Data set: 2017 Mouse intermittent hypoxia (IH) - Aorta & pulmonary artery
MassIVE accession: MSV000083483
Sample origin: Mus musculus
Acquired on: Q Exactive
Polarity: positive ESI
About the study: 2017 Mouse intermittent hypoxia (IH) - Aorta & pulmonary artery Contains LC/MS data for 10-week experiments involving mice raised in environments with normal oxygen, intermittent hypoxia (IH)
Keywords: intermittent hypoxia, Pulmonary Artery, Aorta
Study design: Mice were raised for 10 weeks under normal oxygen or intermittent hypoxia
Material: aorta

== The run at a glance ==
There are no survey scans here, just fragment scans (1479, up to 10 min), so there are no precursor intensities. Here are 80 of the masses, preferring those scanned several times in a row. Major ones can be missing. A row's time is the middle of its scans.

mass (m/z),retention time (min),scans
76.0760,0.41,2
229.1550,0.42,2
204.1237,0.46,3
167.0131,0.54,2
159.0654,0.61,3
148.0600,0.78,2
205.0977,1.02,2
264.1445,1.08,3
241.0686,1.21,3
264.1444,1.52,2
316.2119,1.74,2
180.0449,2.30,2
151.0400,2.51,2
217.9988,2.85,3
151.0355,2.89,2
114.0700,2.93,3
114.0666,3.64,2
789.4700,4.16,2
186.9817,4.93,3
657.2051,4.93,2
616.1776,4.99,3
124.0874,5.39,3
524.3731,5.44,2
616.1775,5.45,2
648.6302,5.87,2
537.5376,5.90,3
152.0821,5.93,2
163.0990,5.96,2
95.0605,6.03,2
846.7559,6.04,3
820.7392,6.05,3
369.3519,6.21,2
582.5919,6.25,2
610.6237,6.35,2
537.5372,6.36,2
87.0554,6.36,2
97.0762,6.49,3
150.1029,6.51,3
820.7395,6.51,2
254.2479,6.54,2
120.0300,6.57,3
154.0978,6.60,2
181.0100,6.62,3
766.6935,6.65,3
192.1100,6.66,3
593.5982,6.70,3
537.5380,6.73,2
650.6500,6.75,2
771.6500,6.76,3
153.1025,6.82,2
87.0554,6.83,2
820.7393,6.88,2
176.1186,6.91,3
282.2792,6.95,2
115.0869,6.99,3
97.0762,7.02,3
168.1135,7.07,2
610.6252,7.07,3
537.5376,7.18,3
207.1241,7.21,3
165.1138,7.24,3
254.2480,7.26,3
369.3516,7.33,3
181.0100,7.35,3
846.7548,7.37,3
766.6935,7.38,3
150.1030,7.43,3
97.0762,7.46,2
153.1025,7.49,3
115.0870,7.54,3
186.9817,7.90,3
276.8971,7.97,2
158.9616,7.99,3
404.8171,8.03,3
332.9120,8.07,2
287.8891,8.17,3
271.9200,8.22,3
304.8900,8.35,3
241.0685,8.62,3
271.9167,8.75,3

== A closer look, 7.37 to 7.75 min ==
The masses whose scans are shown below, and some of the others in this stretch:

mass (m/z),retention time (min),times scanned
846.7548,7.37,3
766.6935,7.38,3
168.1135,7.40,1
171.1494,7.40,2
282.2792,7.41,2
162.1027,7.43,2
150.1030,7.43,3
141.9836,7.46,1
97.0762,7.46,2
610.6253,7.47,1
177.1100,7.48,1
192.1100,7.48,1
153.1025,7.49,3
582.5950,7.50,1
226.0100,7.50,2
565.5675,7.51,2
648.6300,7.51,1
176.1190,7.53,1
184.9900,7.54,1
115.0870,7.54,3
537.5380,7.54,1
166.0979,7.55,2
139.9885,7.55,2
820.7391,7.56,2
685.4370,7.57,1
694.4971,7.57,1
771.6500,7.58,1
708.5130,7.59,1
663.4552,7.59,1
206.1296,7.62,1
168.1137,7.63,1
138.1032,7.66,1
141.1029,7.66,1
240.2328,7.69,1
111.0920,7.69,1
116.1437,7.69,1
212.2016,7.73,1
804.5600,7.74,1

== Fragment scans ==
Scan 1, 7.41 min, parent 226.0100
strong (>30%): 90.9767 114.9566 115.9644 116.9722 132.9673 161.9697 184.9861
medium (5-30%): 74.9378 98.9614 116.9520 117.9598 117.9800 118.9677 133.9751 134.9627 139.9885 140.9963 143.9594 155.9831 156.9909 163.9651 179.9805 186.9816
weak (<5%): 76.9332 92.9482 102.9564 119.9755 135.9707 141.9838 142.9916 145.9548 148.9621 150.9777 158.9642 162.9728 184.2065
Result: Reads as inorganic or metal-containing ion.

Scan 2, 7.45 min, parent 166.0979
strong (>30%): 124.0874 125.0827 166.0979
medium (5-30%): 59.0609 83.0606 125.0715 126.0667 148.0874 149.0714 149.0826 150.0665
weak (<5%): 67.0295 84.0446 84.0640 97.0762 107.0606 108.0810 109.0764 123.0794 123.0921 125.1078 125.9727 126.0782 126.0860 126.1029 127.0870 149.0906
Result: C8H12N3O+; most likely C8H11N3O as [M+H]+. No structure assigned.
Structure candidates for C8H11N3O [M+H]+, most likely first:
  N-(2,5-dimethylpyrimidin-4-yl)acetamide, CC(=O)Nc1nc(C)ncc1C (in silico), p=0.09
  CC(=O)Nc1cnc(C)nc1C (in silico), p=0.04
  CC(=O)Nc1nc(C)cnc1C (in silico), p=0.04
  other, p=0.83
Assigned peaks:
  m/z 166.0979 C8H12N3O+ precursor
  m/z 150.0665 C7H8N3O+ loss of CH4
  m/z 149.0714 C8H9N2O+ loss of NH3
  m/z 148.0874 C8H10N3+ loss of H2O
  m/z 126.0667 C5H8N3O+ loss of C3H4
  m/z 125.0715 C6H9N2O+ loss of C2H3N
  m/z 124.0874 C6H10N3+ loss of C2H2O
  m/z 107.0606 C6H7N2+ loss of C2H5NO
  m/z 83.0606 C4H7N2+ loss of C4H5NO
  m/z 59.0609 C2H7N2+

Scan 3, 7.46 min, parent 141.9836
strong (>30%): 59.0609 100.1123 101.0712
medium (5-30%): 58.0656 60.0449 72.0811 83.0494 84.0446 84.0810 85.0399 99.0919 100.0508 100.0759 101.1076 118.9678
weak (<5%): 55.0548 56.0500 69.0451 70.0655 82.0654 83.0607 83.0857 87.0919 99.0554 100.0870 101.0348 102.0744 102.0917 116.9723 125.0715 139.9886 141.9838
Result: No formula scored well. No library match.

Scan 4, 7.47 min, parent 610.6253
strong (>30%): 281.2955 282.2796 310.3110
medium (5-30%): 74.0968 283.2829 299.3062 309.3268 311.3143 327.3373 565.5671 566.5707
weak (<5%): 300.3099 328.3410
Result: Precursor loses C2H7N to 565.5671. Tentative formulas, best first: C38H80N3O2+, score 0.82. The first would be C38H79N3O2 as [M+H]+. Assuming C38H80N3O2+: peaks explained: 565.5671 C36H73N2O2+, 327.3373 C20H43N2O+, 310.3110 C20H40NO+, 309.3268 C20H41N2+, 299.3062 C18H39N2O+, 282.2796 C18H36NO+, 281.2955 C18H37N2+, 74.0968 C4H12N+. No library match.

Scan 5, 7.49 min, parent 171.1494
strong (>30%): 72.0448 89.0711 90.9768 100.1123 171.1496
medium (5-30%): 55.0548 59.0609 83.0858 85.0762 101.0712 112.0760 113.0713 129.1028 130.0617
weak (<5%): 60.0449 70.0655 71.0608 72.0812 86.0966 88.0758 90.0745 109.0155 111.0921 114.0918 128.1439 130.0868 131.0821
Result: C9H19N2O+; most likely C9H18N2O as [M+H]+. No structure assigned.
Assigned peaks:
  m/z 171.1496 C9H19N2O+ precursor
  m/z 129.1028 C6H13N2O+ loss of C3H6
  m/z 128.1439 C8H18N+ loss of HNCO
  m/z 113.0713 C5H9N2O+ loss of C4H10
  m/z 112.0760 C6H10NO+ loss of C3H9N
  m/z 111.0921 C6H11N2+ loss of C3H8O
  m/z 101.0712 C4H9N2O+ loss of C5H10
  m/z 100.1123 C6H14N+ loss of C3H5NO
  m/z 89.0711 C3H9N2O+ loss of C6H10
  m/z 85.0762 C4H9N2+ loss of C5H10O
  m/z 83.0858 C6H11+ loss of C3H8N2O
  m/z 72.0812 C4H10N+ loss of C5H9NO
  m/z 72.0448 C3H6NO+ loss of C6H13N
  m/z 71.0608 C3H7N2+
  m/z 70.0655 C4H8N+
  m/z 60.0449 C2H6NO+
  m/z 59.0609 C2H7N2+
  m/z 55.0548 C4H7+

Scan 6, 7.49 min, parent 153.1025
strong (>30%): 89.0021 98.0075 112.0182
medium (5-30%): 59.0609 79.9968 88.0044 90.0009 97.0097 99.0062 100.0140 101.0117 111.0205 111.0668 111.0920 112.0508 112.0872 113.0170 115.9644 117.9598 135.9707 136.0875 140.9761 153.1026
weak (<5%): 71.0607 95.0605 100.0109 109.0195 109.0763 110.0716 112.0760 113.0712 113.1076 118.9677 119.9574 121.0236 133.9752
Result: Best ion formula, uncertain: C8H13N2O+. A better scan would help confirm this. Some main peaks are unassigned, so the spectrum may be mixed.

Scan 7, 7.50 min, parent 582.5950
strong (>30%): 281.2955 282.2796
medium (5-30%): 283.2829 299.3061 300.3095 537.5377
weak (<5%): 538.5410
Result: Likely N-[2-(hexadecanoylamino)ethyl]octadecanamide, CCCCCCCCCCCCCCCCCC(=O)NCCNC(=O)CCCCCCCCCCCCCCC or a close isomer (C36H72N2O2, [M+NH4]+).
Assigned peaks:
  m/z 537.5377 C34H69N2O2+ loss of C2H7N
  m/z 299.3061 C18H39N2O+
  m/z 282.2796 C18H36NO+
  m/z 281.2955 C18H37N2+

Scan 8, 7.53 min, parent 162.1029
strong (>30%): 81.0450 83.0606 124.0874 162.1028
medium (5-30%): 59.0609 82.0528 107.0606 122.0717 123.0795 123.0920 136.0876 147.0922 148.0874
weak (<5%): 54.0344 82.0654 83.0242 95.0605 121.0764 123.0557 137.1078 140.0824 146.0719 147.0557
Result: Best ion formula, uncertain: C9H12N3+.
Assigned peaks:
  m/z 162.1028 C9H12N3+ precursor
  m/z 148.0874 C8H10N3+ loss of CH2
  m/z 136.0876 C7H10N3+ loss of C2H2
  m/z 124.0874 C6H10N3+ loss of C3H2
  m/z 123.0920 C7H11N2+ loss of C2HN
  m/z 123.0795 C6H9N3+•
  m/z 122.0717 C6H8N3+ loss of C3H4
  m/z 107.0606 C6H7N2+ loss of C3H5N
  m/z 83.0606 C4H7N2+ loss of C5H5N
  m/z 81.0450 C4H5N2+ loss of C5H7N
  m/z 59.0609 C2H7N2+
  m/z 54.0344 C3H4N+

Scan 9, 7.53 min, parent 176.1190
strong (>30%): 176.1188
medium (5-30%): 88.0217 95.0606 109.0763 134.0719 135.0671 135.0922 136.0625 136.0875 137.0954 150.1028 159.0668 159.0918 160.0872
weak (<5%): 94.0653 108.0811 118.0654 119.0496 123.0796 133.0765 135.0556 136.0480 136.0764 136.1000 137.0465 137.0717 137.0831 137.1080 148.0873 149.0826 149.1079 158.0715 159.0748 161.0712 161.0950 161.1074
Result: Best ion formula, uncertain: C10H14N3+. A better scan would help confirm this.
Assigned peaks:
  m/z 176.1188 C10H14N3+ precursor
  m/z 161.0950 C9H11N3+•
  m/z 160.0872 C9H10N3+ loss of CH4
  m/z 159.0918 C10H11N2+ loss of NH3
  m/z 150.1028 C8H12N3+ loss of C2H2
  m/z 149.1079 C9H13N2+ loss of HCN
  m/z 148.0873 C8H10N3+ loss of C2H4
  m/z 137.1080 C8H13N2+ loss of C2HN
  m/z 137.0954 C7H11N3+•
  m/z 136.1000 C8H12N2+•
  m/z 136.0875 C7H10N3+ loss of C3H4
  m/z 135.0922 C8H11N2+ loss of C2H3N
  m/z 134.0719 C7H8N3+ loss of C3H6
  m/z 133.0765 C8H9N2+ loss of C2H5N
  m/z 123.0796 C6H9N3+•
  m/z 118.0654 C8H8N+ loss of C2H6N2
  m/z 109.0763 C6H9N2+ loss of C4H5N
  m/z 108.0811 C7H10N+ loss of C3H4N2
  m/z 95.0606 C5H7N2+ loss of C5H7N
  m/z 94.0653 C6H8N+ loss of C4H6N2

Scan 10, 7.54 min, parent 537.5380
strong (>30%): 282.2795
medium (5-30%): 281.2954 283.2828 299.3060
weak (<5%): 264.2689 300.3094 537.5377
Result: Tentatively N-[2-(hexadecanoylamino)ethyl]hexadecanamide, CCCCCCCCCCCCCCCC(=O)NCCNC(=O)CCCCCCCCCCCCCCC or a related isomer (C34H68N2O2, [M+H]+).
Assigned peaks:
  m/z 537.5377 C34H69N2O2+ precursor
  m/z 299.3060 C18H39N2O+
  m/z 282.2795 C18H36NO+
  m/z 281.2954 C18H37N2+

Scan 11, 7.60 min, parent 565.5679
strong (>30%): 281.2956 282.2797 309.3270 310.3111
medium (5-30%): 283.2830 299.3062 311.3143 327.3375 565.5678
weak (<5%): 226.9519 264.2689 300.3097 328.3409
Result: Likely N-[2-(hexadecanoylamino)ethyl]octadecanamide, CCCCCCCCCCCCCCCCCC(=O)NCCNC(=O)CCCCCCCCCCCCCCC or a close isomer (C36H72N2O2, [M+H]+).
Assigned peaks:
  m/z 565.5678 C36H73N2O2+ precursor
  m/z 327.3375 C20H43N2O+
  m/z 310.3111 C20H40NO+
  m/z 309.3270 C20H41N2+
  m/z 299.3062 C18H39N2O+
  m/z 282.2797 C18H36NO+
  m/z 281.2956 C18H37N2+

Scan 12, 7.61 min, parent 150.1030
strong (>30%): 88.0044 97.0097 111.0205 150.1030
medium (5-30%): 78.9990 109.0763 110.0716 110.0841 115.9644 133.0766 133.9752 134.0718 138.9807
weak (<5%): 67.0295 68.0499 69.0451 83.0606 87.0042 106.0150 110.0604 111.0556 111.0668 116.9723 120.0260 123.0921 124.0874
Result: Best ion formula, uncertain: C8H12N3+. Possibly formed in the source. Some main peaks are unassigned, so the spectrum may be mixed.

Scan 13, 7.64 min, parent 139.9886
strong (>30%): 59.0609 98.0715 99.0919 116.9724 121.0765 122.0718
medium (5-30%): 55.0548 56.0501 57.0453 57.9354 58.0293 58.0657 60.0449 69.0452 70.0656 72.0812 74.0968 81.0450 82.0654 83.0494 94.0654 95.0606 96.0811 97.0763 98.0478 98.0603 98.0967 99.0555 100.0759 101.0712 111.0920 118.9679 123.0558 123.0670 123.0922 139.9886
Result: No formula scored well. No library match.

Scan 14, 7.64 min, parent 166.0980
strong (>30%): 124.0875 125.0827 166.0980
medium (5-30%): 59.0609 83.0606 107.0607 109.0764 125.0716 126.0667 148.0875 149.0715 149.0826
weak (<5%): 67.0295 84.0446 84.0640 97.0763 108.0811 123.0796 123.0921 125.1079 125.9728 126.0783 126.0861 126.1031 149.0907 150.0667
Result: C8H12N3O+; most likely C8H11N3O as [M+H]+. No structure assigned.
Structure candidates for C8H11N3O [M+H]+, most likely first:
  N-(2,5-dimethylpyrimidin-4-yl)acetamide, CC(=O)Nc1nc(C)ncc1C (in silico), p=0.09
  CC(=O)Nc1cnc(C)nc1C (in silico), p=0.04
  CC(=O)Nc1nc(C)cnc1C (in silico), p=0.04
  other, p=0.83
Assigned peaks:
  m/z 166.0980 C8H12N3O+ precursor
  m/z 150.0667 C7H8N3O+ loss of CH4
  m/z 149.0715 C8H9N2O+ loss of NH3
  m/z 148.0875 C8H10N3+ loss of H2O
  m/z 126.0667 C5H8N3O+ loss of C3H4
  m/z 125.0716 C6H9N2O+ loss of C2H3N
  m/z 124.0875 C6H10N3+ loss of C2H2O
  m/z 109.0764 C6H9N2+ loss of C2H3NO
  m/z 107.0607 C6H7N2+ loss of C2H5NO
  m/z 83.0606 C4H7N2+ loss of C4H5NO
  m/z 59.0609 C2H7N2+

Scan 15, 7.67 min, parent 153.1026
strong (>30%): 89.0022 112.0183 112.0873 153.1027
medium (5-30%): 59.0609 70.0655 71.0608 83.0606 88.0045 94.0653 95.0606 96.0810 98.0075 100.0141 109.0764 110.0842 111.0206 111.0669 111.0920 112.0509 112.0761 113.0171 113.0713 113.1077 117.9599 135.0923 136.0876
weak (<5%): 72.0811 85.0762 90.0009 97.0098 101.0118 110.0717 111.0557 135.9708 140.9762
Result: Best ion formula, uncertain: C8H13N2O+.

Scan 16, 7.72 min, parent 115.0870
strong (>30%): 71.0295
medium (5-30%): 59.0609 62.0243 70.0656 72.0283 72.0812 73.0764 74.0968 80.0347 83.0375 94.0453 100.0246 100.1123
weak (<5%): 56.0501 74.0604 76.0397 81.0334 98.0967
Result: C5H11N2O+; most likely C5H10N2O as [M+H]+. No structure assigned. Some main peaks are unassigned, so the spectrum may be mixed.

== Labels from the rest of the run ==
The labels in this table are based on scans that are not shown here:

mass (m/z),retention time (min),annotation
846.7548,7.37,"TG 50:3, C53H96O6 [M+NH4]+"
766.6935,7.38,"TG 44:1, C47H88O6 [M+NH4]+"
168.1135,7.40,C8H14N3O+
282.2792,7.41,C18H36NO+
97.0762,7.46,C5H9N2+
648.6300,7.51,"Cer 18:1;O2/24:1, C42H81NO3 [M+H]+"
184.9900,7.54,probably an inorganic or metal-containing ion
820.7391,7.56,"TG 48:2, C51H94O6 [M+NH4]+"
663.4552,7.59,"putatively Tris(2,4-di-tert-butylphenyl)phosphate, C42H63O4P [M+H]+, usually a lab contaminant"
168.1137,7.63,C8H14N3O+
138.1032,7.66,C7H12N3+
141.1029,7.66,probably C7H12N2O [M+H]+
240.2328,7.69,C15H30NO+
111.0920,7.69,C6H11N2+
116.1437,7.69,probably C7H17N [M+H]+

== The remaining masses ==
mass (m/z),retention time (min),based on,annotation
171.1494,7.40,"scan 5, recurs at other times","probably C9H18N2O [M+H]+ (perhaps background, or a peak's tail)"
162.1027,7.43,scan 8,tentatively C9H12N3+
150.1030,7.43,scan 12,tentatively C8H12N3+ (the spectrum may be mixed)
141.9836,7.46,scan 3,unknown
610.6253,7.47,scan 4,unknown
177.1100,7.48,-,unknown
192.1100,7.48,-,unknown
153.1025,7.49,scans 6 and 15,tentatively C8H13N2O+ (the spectrum may be mixed)
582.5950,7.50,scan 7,"likely N-[2-(hexadecanoylamino)ethyl]octadecanamide or an isomer, C36H72N2O2 [M+NH4]+, usually a lab contaminant"
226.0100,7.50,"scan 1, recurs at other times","probably an inorganic or metal-containing ion (perhaps background, or a peak's tail)"
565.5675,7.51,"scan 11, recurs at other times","likely N-[2-(hexadecanoylamino)ethyl]octadecanamide or an isomer, C36H72N2O2 [M+H]+, usually a lab contaminant (perhaps background, or a peak's tail)"
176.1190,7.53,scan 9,tentatively C10H14N3+
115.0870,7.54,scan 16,probably C5H10N2O [M+H]+ (the spectrum may be mixed)
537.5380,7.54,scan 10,"tentatively N-[2-(hexadecanoylamino)ethyl]hexadecanamide or an isomer, C34H68N2O2 [M+H]+, usually a lab contaminant"
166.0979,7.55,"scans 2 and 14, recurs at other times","probably C8H11N3O [M+H]+ (perhaps background, or a peak's tail)"
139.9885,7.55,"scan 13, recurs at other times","unknown (perhaps background, or a peak's tail)"
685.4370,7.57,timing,"probably [M+Na]+ of the molecule that gives 663.4552 (putatively Tris(2,4-di-tert-butylphenyl)phosphate), usually a lab contaminant"
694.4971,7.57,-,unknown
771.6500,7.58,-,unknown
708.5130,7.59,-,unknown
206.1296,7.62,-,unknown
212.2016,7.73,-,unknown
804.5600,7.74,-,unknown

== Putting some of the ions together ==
- At 7.59 min, 2 masses probably come from one molecule, putatively Tris(2,4-di-tert-butylphenyl)phosphate (C42H63O4P), usually a lab contaminant: 663.4552 [M+H]+ and 685.4370 [M+Na]+.